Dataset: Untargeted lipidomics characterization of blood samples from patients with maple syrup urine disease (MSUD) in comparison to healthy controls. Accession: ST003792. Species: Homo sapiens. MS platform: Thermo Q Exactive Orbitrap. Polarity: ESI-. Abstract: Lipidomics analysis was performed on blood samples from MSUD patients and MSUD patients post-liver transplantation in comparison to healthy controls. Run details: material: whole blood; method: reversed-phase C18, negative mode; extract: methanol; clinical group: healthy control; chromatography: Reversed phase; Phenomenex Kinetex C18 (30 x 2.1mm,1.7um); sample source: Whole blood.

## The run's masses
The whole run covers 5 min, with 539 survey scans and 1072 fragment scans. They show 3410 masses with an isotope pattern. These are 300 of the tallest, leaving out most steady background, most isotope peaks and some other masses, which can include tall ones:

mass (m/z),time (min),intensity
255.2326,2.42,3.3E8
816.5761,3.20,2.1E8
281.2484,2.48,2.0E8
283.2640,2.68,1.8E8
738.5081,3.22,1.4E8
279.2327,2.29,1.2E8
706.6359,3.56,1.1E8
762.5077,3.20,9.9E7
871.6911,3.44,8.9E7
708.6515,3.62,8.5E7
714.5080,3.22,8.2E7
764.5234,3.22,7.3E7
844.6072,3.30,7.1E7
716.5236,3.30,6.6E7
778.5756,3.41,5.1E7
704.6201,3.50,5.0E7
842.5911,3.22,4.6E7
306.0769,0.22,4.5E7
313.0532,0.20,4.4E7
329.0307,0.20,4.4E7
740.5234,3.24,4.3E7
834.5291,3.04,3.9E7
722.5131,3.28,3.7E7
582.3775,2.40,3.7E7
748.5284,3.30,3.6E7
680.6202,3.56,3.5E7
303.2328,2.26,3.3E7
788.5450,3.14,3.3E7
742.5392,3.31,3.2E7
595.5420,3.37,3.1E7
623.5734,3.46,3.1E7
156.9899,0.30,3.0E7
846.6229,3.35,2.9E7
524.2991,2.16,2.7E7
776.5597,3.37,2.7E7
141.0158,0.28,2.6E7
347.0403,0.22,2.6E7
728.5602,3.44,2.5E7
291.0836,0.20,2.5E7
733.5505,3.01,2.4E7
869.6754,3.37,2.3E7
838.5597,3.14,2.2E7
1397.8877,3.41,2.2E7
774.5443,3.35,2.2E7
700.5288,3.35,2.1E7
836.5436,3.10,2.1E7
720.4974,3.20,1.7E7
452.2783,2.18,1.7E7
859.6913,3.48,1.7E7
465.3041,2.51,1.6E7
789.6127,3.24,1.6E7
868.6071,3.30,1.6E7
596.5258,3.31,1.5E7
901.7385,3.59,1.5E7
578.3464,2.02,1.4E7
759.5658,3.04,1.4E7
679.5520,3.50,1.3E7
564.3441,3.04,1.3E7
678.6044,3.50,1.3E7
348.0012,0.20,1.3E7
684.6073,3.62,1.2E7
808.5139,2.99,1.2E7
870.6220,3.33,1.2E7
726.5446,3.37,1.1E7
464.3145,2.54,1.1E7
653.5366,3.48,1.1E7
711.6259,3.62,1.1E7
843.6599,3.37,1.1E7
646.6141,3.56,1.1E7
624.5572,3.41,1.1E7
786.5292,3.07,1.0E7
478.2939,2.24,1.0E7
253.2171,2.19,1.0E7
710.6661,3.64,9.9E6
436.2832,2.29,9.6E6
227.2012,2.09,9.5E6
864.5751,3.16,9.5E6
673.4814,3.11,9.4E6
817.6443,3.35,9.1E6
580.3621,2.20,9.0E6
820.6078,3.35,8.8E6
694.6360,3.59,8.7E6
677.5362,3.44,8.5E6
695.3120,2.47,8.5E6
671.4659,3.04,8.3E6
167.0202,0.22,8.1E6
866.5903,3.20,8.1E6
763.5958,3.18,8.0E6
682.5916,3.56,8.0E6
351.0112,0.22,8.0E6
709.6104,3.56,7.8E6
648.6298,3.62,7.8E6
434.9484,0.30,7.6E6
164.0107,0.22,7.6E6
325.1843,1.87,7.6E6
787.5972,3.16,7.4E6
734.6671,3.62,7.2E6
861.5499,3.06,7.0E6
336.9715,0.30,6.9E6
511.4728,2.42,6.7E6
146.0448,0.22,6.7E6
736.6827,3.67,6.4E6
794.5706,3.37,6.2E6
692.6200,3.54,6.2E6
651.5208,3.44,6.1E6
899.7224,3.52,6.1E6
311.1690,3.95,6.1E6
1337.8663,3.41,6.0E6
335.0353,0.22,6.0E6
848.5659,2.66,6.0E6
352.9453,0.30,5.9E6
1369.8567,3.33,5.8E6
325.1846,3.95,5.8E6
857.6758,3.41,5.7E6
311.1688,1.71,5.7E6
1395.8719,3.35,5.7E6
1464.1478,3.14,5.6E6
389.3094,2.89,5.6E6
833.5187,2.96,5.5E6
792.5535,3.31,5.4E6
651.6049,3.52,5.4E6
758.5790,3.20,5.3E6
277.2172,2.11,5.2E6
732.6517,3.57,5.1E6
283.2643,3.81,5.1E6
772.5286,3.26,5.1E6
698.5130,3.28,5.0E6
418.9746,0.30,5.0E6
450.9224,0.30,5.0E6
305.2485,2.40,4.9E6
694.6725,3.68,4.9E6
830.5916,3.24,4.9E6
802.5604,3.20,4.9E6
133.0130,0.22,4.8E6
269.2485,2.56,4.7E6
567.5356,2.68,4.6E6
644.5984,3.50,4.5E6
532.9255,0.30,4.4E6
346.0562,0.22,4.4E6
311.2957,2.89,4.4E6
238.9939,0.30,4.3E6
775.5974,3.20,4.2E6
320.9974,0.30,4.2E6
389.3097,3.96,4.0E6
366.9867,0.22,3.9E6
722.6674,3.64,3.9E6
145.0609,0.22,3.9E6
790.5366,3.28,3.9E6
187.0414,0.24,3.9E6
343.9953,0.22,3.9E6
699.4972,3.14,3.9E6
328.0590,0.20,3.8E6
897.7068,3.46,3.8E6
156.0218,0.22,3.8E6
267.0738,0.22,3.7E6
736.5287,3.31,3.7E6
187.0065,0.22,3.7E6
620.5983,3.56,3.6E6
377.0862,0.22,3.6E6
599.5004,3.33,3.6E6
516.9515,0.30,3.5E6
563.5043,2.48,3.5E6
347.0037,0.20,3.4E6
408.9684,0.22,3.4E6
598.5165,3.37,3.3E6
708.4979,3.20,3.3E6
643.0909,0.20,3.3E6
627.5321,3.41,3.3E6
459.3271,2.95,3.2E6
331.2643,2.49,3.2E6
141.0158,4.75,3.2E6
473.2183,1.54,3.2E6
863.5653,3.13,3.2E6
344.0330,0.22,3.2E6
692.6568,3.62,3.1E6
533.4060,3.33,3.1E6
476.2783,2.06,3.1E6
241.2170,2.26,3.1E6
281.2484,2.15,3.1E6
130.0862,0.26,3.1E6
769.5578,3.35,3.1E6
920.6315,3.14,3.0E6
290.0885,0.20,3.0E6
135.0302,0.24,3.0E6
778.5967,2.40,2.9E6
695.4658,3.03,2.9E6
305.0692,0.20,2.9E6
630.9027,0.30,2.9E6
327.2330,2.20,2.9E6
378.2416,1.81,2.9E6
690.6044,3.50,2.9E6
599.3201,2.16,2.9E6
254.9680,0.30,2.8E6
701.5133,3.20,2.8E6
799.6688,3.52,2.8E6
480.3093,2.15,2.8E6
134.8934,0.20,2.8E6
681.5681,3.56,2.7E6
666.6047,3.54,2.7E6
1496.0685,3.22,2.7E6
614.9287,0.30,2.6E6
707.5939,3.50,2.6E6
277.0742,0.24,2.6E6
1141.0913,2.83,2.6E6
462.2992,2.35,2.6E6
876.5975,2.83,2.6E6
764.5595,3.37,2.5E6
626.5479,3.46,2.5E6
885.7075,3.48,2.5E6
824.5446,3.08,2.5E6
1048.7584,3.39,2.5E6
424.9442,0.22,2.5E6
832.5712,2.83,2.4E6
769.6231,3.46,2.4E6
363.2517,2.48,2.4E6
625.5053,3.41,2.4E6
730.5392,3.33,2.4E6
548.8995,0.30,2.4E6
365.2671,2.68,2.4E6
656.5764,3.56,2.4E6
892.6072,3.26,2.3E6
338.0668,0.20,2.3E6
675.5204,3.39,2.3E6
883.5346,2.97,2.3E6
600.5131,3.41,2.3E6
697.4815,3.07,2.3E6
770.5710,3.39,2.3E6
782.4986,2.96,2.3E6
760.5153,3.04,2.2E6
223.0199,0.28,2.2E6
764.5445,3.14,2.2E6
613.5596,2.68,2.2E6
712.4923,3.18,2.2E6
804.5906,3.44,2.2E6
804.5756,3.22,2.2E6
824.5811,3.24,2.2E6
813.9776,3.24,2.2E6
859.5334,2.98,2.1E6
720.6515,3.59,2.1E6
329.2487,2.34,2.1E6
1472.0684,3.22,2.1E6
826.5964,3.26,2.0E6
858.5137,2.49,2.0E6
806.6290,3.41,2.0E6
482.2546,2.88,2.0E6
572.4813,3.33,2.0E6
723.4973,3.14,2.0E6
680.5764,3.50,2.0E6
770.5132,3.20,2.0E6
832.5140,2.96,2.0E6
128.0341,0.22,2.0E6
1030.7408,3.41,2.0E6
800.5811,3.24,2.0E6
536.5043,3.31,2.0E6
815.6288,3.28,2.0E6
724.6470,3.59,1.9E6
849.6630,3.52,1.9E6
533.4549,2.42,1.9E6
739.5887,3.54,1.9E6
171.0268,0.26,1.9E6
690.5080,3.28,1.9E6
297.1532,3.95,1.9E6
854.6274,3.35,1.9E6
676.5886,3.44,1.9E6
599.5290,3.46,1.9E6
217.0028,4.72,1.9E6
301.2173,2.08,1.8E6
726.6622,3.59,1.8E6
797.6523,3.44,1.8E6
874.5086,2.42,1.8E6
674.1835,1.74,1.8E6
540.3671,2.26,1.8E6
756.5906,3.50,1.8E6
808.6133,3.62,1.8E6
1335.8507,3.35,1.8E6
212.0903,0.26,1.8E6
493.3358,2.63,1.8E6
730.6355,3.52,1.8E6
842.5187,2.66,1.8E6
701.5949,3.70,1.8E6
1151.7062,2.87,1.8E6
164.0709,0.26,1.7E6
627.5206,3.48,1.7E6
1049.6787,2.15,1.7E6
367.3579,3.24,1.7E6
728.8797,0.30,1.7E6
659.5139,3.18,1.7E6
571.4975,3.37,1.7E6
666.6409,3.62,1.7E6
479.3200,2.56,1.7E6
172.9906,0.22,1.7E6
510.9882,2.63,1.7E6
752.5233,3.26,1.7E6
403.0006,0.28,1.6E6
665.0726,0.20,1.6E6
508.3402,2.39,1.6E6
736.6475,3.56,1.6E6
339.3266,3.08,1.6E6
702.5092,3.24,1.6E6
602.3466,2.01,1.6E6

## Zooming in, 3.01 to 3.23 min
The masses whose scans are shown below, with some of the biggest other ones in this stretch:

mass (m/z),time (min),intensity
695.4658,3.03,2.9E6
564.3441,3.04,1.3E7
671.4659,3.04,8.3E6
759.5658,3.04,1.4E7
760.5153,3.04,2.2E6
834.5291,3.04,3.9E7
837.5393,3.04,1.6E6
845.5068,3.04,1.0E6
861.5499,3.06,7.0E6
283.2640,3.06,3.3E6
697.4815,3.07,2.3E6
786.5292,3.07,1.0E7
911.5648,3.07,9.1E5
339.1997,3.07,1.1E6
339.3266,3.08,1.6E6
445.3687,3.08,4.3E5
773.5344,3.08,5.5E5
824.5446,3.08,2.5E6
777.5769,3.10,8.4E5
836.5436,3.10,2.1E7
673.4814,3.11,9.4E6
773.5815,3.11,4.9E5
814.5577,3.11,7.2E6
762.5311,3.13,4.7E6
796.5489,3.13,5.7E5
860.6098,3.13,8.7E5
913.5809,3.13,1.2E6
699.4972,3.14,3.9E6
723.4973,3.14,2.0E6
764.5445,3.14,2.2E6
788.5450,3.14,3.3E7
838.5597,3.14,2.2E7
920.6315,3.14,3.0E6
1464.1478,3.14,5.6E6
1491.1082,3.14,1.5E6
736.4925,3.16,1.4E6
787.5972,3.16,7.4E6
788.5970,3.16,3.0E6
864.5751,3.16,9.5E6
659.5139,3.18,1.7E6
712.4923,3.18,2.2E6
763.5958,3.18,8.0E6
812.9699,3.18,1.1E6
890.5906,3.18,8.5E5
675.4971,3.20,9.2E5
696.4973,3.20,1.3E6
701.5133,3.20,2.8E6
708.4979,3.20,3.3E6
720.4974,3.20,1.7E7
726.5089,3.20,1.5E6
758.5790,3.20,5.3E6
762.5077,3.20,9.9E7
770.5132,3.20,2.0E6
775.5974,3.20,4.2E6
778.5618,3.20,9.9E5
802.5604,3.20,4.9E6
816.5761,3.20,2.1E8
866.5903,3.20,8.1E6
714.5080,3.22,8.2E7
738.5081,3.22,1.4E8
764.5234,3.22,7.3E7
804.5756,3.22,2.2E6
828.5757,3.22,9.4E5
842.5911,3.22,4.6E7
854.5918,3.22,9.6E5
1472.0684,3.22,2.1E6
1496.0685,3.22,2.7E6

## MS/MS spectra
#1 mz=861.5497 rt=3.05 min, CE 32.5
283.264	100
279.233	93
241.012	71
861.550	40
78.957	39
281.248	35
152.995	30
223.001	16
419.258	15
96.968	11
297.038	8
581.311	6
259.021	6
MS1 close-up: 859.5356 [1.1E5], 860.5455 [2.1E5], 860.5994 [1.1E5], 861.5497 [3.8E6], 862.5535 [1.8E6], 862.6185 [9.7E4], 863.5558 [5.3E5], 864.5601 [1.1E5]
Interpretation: Level 3: PI 36:2 | C45H83O13P | [M-H]-.
Peaks:
861.550: C45H82O13P- (precursor)
419.258: C28H35O3-
297.038: C9H14O9P-
283.264: C18H35O2-
281.248: C18H33O2-
279.233: C18H31O2-
259.021: C6H12O9P-
241.012: C6H10O8P-
223.001: C6H8O7P-
152.995: C3H6O5P-

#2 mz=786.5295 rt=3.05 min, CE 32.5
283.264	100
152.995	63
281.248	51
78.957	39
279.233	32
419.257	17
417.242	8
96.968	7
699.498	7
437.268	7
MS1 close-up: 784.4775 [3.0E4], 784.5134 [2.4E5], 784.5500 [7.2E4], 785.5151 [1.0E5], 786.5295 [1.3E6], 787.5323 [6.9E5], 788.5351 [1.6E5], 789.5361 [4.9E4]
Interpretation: Lipid: PS 36:2 (C42H78NO10P, [M-H]-).
Peaks:
437.268: C21H42O7P-
419.257: C21H40O6P-
417.242: C28H33O3-
283.264: C18H35O2-
281.248: C18H33O2-
279.233: C18H31O2-
152.995: C3H6O5P-

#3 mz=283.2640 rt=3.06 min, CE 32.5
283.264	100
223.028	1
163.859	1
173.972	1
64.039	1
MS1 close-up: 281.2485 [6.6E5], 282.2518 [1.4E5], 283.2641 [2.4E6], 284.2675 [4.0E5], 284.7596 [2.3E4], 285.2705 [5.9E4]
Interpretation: Best ion formula, uncertain: C18H35O2-. May be an in-source fragment.

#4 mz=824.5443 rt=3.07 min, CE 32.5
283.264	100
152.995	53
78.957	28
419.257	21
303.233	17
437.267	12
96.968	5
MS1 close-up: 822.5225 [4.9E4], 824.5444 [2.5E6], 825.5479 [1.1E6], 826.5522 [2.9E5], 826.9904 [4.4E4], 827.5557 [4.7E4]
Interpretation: Lipid PS 39:4 (C45H80NO10P, [M-H]-); chains and positions are not fixed.
Peaks:
437.267: C21H42O7P-
419.257: C21H40O6P-
303.233: C20H31O2-
283.264: C18H35O2-
152.995: C3H6O5P-

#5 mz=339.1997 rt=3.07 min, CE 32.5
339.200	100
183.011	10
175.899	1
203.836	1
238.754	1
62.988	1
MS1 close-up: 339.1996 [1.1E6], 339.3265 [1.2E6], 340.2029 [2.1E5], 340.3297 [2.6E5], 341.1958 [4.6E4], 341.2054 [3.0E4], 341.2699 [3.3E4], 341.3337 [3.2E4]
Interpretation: Best ion formula, uncertain: C19H31O3S-. The spectrum may be mixed.
Peaks:
339.200: C19H31O3S- (precursor)
183.011: C8H7O3S-

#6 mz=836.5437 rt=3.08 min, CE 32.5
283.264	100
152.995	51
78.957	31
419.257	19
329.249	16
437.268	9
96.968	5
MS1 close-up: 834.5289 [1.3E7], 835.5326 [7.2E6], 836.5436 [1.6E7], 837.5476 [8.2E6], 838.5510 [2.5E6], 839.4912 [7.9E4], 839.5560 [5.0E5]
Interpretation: A weak lead: PS 40:5, C46H80NO10P, [M-H]-.
Peaks:
437.268: C28H37O4-
419.257: C21H40O6P-
283.264: C18H35O2-
152.995: C3H6O5P-

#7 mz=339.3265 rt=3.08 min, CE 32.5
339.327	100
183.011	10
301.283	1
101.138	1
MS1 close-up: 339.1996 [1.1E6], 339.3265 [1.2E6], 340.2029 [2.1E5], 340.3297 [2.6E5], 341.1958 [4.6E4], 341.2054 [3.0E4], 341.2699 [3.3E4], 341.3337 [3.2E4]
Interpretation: Best ion formula, uncertain: C22H43O2-. May be an in-source fragment.

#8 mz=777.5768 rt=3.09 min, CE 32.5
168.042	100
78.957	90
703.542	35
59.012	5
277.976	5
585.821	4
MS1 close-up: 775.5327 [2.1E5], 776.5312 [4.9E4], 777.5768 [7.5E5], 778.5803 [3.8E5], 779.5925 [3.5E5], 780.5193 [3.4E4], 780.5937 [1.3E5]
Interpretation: Best ion formula, uncertain: C41H82N2O9P-. Another ion of the same compound would help confirm this.

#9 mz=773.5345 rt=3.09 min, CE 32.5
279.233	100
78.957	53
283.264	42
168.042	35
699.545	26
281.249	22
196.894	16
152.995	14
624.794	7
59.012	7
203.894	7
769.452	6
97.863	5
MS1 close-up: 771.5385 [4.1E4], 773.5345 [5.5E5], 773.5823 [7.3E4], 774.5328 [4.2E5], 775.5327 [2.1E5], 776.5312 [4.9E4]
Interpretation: PG 36:2, C42H79O10P, [M-H]-; phosphatidylglycerol (or its isomer BMP) by its class-specific fragments. Only the total of carbons and double bonds is known.
Peaks:
283.264: C18H35O2-
281.249: C18H33O2-
279.233: C18H31O2-
168.042: C8H8O4-•
152.995: C3H6O5P-

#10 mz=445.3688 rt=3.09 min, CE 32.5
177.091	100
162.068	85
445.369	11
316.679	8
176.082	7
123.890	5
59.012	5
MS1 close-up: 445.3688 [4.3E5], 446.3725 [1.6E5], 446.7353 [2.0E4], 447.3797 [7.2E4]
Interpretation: [M-H]- of C29H50O3; probably Tocopherylquinone, CC1=C(C)C(=O)C(CCC(C)(O)CCCC(C)CCCC(C)CCCC(C)C)=C(C)C1=O or a near isomer. Class: Prenol lipids.
Peaks:
445.369: C29H49O3- (precursor)
177.091: C11H13O2-
162.068: C10H10O2-•

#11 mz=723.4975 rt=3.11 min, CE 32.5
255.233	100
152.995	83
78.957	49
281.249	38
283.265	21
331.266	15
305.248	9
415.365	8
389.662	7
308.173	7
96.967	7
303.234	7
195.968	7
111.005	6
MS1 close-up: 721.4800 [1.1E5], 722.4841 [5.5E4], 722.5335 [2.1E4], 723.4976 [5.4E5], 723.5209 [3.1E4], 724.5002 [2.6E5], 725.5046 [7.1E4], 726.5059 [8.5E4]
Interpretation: PA 38:4, C41H73O8P, [M-H]-; phosphatidic acid by its class-specific fragments. Only the total of carbons and double bonds is known.
Peaks:
305.248: C20H33O2-
255.233: C16H31O2-
152.995: C3H6O5P-

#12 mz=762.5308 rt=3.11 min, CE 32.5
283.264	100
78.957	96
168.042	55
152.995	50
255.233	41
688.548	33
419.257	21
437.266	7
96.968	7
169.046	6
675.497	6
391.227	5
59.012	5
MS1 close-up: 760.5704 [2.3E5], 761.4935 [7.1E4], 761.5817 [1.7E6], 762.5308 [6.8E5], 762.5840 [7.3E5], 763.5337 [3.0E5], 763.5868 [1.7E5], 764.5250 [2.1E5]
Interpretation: A weak lead: PS 34:0, C40H78NO10P, [M-H]-. A better scan would help confirm this. The spectrum may be mixed.
Peaks:
437.266: C21H42O7P-
419.257: C21H40O6P-
391.227: C26H31O3-
283.264: C18H35O2-
255.233: C16H31O2-
168.042: C4H11NO4P-
152.995: C3H6O5P-

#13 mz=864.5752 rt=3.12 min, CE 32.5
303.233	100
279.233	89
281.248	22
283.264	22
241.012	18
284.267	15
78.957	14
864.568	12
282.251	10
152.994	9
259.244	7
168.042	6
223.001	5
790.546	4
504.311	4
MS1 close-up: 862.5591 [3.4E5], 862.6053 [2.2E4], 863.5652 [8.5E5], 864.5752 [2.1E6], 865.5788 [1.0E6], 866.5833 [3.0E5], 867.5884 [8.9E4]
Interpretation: C48H83NO10P-; most likely C46H80NO8P as [M+CH3COO]-. No structure assigned.
Peaks:
864.568: C48H83NO10P- (precursor)
303.233: C20H31O2-
283.264: C18H35O2-
281.248: C18H33O2-
279.233: C18H31O2-
241.012: C6H10O8P-
223.001: C6H8O7P-
168.042: C4H11NO4P-

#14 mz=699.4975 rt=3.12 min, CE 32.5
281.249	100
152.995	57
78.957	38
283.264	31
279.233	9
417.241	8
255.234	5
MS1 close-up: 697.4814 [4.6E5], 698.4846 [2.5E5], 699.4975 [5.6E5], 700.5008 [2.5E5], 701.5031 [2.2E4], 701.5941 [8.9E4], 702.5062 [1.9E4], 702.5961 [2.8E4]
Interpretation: Lipid: PA 18:1_18:1 (C39H73O8P, [M-H]-). Double-bond positions are not determined.
Peaks:
417.241: C21H38O6P-
283.264: C18H35O2-
281.249: C18H33O2-
279.233: C18H31O2-
152.995: C3H6O5P-

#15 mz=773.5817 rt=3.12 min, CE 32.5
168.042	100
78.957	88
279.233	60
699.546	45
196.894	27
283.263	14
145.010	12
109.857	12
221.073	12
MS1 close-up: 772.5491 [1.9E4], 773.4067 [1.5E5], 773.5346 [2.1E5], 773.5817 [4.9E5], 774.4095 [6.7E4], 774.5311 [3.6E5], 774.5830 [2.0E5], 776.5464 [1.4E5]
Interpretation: Best ion formula, uncertain: C42H82N2O8P-.
Peaks:
283.263: C18H35O2-
279.233: C18H31O2-
168.042: C4H11NO4P-

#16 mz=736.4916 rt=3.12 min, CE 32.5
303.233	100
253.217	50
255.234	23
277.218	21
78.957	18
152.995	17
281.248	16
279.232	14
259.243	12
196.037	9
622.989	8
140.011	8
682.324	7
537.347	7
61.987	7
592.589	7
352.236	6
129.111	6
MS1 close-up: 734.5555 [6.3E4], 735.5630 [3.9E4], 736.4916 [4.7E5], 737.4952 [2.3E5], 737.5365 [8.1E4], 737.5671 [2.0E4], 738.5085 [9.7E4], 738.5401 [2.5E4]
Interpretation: The fragments point to phosphatidylethanolamine: PE 16:1_20:4, C41H72NO8P, [M-H]-. Double-bond positions are not determined.
Peaks:
303.233: C20H31O2-
281.248: C18H33O2-
279.232: C18H31O2-
259.243: C19H31-
253.217: C16H29O2-
196.037: C5H11NO5P-
152.995: C3H6O5P-
140.011: C2H7NO4P-

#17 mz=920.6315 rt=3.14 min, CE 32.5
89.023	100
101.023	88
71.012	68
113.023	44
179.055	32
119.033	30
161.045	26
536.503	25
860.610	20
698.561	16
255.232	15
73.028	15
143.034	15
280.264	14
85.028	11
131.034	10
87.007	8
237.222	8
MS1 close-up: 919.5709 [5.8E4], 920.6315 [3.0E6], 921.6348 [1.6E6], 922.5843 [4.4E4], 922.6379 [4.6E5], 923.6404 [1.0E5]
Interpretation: C48H90NO15-; most likely C46H87NO13 as [M+CH3COO]-. No structure assigned. Some main peaks are unassigned, so the spectrum may be mixed.

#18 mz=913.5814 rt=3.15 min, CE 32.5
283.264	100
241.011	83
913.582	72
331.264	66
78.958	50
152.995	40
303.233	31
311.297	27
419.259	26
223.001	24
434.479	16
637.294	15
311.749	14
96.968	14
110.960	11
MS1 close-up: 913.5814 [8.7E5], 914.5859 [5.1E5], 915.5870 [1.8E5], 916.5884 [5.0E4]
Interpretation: Lipid: PI 40:4 (C49H87O13P, [M-H]-).
Peaks:
913.582: C49H86O13P- (precursor)
419.259: C28H35O3-
331.264: C22H35O2-
303.233: C20H31O2-
283.264: C18H35O2-
241.011: C6H10O8P-
223.001: C6H8O7P-
152.995: C3H6O5P-

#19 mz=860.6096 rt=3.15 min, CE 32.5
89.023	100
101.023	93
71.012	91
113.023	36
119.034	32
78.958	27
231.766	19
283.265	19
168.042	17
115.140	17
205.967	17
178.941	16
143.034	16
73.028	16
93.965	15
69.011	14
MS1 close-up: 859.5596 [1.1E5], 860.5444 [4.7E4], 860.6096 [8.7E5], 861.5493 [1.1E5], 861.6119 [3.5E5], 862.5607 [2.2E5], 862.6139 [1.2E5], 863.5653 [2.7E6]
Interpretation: Comes out with scan 17, and the two masses fit one molecule, C46H87NO13, as [M+CH3COO]- there and [M-H]- here. The ion is then C46H86NO13-.

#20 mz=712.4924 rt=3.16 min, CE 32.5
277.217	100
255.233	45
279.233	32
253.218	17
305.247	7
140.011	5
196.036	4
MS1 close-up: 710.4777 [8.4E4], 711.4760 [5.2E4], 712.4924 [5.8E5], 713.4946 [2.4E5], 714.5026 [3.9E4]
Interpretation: [M-H]- of PE 34:3, C39H72NO8P (rule-based lipid annotation). Sum composition; the individual chains are not resolved.
Peaks:
305.247: C20H33O2-
279.233: C18H31O2-
277.217: C18H29O2-
255.233: C16H31O2-
253.218: C16H29O2-
140.011: C2H7NO4P-

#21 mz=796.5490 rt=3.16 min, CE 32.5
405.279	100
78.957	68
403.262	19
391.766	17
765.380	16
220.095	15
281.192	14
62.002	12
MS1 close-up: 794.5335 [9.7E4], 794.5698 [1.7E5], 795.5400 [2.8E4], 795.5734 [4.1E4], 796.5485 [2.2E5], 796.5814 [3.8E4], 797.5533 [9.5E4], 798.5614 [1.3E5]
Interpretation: A weak lead: PS O-38:4, C44H80NO9P, [M-H]-.
Peaks:
405.279: C28H37O2-

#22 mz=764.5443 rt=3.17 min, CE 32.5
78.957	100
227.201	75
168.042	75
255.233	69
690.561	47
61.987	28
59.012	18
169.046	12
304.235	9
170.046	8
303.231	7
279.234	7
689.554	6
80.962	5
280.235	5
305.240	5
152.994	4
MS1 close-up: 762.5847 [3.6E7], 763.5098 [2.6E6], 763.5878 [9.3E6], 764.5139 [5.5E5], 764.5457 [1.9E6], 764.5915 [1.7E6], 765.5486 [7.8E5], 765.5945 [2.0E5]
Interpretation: Composition C40H79NO10P-; not identified further. The spectrum may be mixed.
Peaks:
255.233: C16H31O2-
227.201: C14H27O2-
168.042: C4H11NO4P-

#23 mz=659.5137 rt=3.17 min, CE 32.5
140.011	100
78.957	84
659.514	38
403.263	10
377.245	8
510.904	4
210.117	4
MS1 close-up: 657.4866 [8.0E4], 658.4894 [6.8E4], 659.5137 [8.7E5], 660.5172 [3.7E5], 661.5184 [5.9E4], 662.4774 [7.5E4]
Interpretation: Probably PE-Cer 34:1;O2, C36H73N2O6P, as [M-H]-.
Peaks:
659.514: C36H72N2O6P- (precursor)
377.245: C19H38O5P-
140.011: C2H7NO4P-

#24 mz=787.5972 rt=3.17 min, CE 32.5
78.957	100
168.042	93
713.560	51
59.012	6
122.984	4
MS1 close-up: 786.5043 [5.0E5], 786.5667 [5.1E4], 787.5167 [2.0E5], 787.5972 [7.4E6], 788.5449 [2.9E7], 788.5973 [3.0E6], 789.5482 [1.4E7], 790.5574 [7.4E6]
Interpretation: Composition C43H84N2O8P-; not identified further.
Peaks:
713.560: C40H78N2O6P- loss of C3H6O2
168.042: C4H11NO4P-
122.984: C2H4O4P-

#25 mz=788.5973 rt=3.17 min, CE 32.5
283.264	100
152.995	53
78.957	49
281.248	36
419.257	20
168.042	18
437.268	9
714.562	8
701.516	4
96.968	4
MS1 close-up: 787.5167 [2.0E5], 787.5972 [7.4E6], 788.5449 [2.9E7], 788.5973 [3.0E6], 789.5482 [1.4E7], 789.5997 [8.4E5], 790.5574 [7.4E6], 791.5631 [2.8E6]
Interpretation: Probably SM 36:2;O2, C41H81N2O6P, as [M+CH3COO]-. What was isolated is the M+1 isotope of that ion. The spectrum may be mixed.

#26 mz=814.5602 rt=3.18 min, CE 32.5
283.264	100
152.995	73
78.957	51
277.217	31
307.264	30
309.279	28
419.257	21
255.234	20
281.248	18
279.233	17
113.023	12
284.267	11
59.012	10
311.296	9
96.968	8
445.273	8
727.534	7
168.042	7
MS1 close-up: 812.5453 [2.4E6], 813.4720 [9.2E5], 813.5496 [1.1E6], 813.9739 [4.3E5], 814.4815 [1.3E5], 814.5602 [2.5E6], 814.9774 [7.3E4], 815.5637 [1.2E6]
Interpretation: Lipid PS 38:2 (C44H82NO10P, [M-H]-); chains and positions are not fixed.
Peaks:
445.273: C30H37O3-
419.257: C28H35O3-
311.296: C20H39O2-
309.279: C20H37O2-
307.264: C20H35O2-
283.264: C18H35O2-
281.248: C18H33O2-
279.233: C18H31O2-
277.217: C18H29O2-
168.042: C4H11NO4P-
152.995: C3H6O5P-

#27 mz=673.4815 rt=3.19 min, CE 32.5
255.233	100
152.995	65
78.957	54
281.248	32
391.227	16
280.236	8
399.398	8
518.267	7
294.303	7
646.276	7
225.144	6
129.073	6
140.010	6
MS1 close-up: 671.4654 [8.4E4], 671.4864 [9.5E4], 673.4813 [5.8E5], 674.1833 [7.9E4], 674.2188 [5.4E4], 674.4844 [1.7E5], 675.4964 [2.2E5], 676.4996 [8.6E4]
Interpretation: The fragments point to phosphatidic acid: PA 16:0_18:1, C37H71O8P, [M-H]-.
Peaks:
399.398: C29H51-
281.248: C18H33O2-
255.233: C16H31O2-
152.995: C3H6O5P-

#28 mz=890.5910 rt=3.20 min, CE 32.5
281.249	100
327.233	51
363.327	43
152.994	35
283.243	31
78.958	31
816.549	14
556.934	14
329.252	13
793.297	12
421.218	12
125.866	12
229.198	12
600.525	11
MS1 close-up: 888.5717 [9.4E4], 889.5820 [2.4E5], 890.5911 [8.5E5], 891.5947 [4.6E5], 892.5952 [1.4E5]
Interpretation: Lipid: PC 18:1_22:6 (C48H82NO8P, [M+CH3COO]-).
Peaks:
363.327: C24H43O2-
327.233: C22H31O2-
283.243: C21H31-
152.994: C3H6O5P-

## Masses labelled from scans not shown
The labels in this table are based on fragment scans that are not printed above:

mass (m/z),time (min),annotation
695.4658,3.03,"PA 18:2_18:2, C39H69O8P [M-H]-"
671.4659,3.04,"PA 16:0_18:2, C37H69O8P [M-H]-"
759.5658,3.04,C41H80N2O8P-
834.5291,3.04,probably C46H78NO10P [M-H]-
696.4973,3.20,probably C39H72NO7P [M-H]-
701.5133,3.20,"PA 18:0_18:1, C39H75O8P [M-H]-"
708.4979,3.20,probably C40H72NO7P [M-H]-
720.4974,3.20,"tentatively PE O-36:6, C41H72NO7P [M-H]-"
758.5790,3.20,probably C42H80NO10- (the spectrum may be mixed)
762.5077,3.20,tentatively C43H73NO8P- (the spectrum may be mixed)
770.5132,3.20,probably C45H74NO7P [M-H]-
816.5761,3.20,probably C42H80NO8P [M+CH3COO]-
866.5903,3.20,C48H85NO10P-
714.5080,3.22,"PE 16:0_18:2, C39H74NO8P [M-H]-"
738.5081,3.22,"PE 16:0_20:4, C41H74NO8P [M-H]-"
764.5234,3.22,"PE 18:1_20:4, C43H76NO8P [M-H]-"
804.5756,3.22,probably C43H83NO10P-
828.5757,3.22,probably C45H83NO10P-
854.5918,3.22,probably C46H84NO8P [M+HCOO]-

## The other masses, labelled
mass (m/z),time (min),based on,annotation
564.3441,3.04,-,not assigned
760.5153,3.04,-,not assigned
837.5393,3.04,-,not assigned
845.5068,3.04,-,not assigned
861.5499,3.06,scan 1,"PI 36:2, C45H83O13P [M-H]-"
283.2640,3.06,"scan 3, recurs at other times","tentatively C18H35O2- (perhaps background, or a peak's tail)"
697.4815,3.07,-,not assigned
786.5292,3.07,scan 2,"PS 36:2, C42H78NO10P [M-H]-"
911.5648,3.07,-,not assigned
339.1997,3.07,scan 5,tentatively C19H31O3S- (the spectrum may be mixed)
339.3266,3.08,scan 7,tentatively C22H43O2-
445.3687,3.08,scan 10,"likely Tocopherylquinone or an isomer, C29H50O3 [M-H]-"
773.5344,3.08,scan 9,"PG 36:2 or its isomer BMP, C42H79O10P [M-H]-"
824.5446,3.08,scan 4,"PS 39:4, C45H80NO10P [M-H]-"
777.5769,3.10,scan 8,tentatively C41H82N2O9P-
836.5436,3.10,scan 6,"tentatively PS 40:5, C46H80NO10P [M-H]-"
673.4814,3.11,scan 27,"PA 16:0_18:1, C37H71O8P [M-H]-"
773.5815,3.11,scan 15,tentatively C42H82N2O8P-
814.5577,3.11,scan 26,"PS 38:2, C44H82NO10P [M-H]-"
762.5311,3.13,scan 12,"tentatively PS 34:0, C40H78NO10P [M-H]- (the spectrum may be mixed)"
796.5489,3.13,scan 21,"tentatively PS O-38:4, C44H80NO9P [M-H]-"
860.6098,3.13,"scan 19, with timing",probably [M-H]- of the molecule that gives 920.6315 (C46H87NO13)
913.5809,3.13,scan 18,"PI 40:4, C49H87O13P [M-H]-"
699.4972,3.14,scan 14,"PA 18:1_18:1, C39H73O8P [M-H]-"
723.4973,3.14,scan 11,"PA 38:4, C41H73O8P [M-H]-"
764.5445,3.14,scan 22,C40H79NO10P- (the spectrum may be mixed)
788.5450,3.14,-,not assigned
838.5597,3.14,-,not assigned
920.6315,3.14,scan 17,probably C46H87NO13 [M+CH3COO]- (the spectrum may be mixed)
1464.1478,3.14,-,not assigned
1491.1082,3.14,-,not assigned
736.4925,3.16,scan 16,"PE 16:1_20:4, C41H72NO8P [M-H]-"
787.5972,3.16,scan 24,C43H84N2O8P-
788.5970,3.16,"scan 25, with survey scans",probably an isotope peak of 787.5972
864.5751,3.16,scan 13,probably C46H80NO8P [M+CH3COO]-
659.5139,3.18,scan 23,"likely PE-Cer 34:1;O2, C36H73N2O6P [M-H]-"
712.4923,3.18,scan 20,"PE 34:3, C39H72NO8P [M-H]-"
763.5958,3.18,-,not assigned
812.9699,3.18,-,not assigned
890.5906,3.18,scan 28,"PC 18:1_22:6, C48H82NO8P [M+CH3COO]-"
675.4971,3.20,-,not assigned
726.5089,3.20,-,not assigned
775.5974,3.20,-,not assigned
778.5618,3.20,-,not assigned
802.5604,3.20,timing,probably [M+HCOO]- of the molecule that gives 816.5761 (C42H80NO8P)
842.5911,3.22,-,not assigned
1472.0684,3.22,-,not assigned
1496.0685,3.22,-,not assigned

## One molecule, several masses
- At 3.14 min, 2 masses probably come from one molecule, C46H87NO13: 920.6315 [M+CH3COO]- and 860.6098 [M-H]-.
- At 3.20 min, 2 masses probably come from one molecule, C42H80NO8P: 816.5761 [M+CH3COO]- and 802.5604 [M+HCOO]-.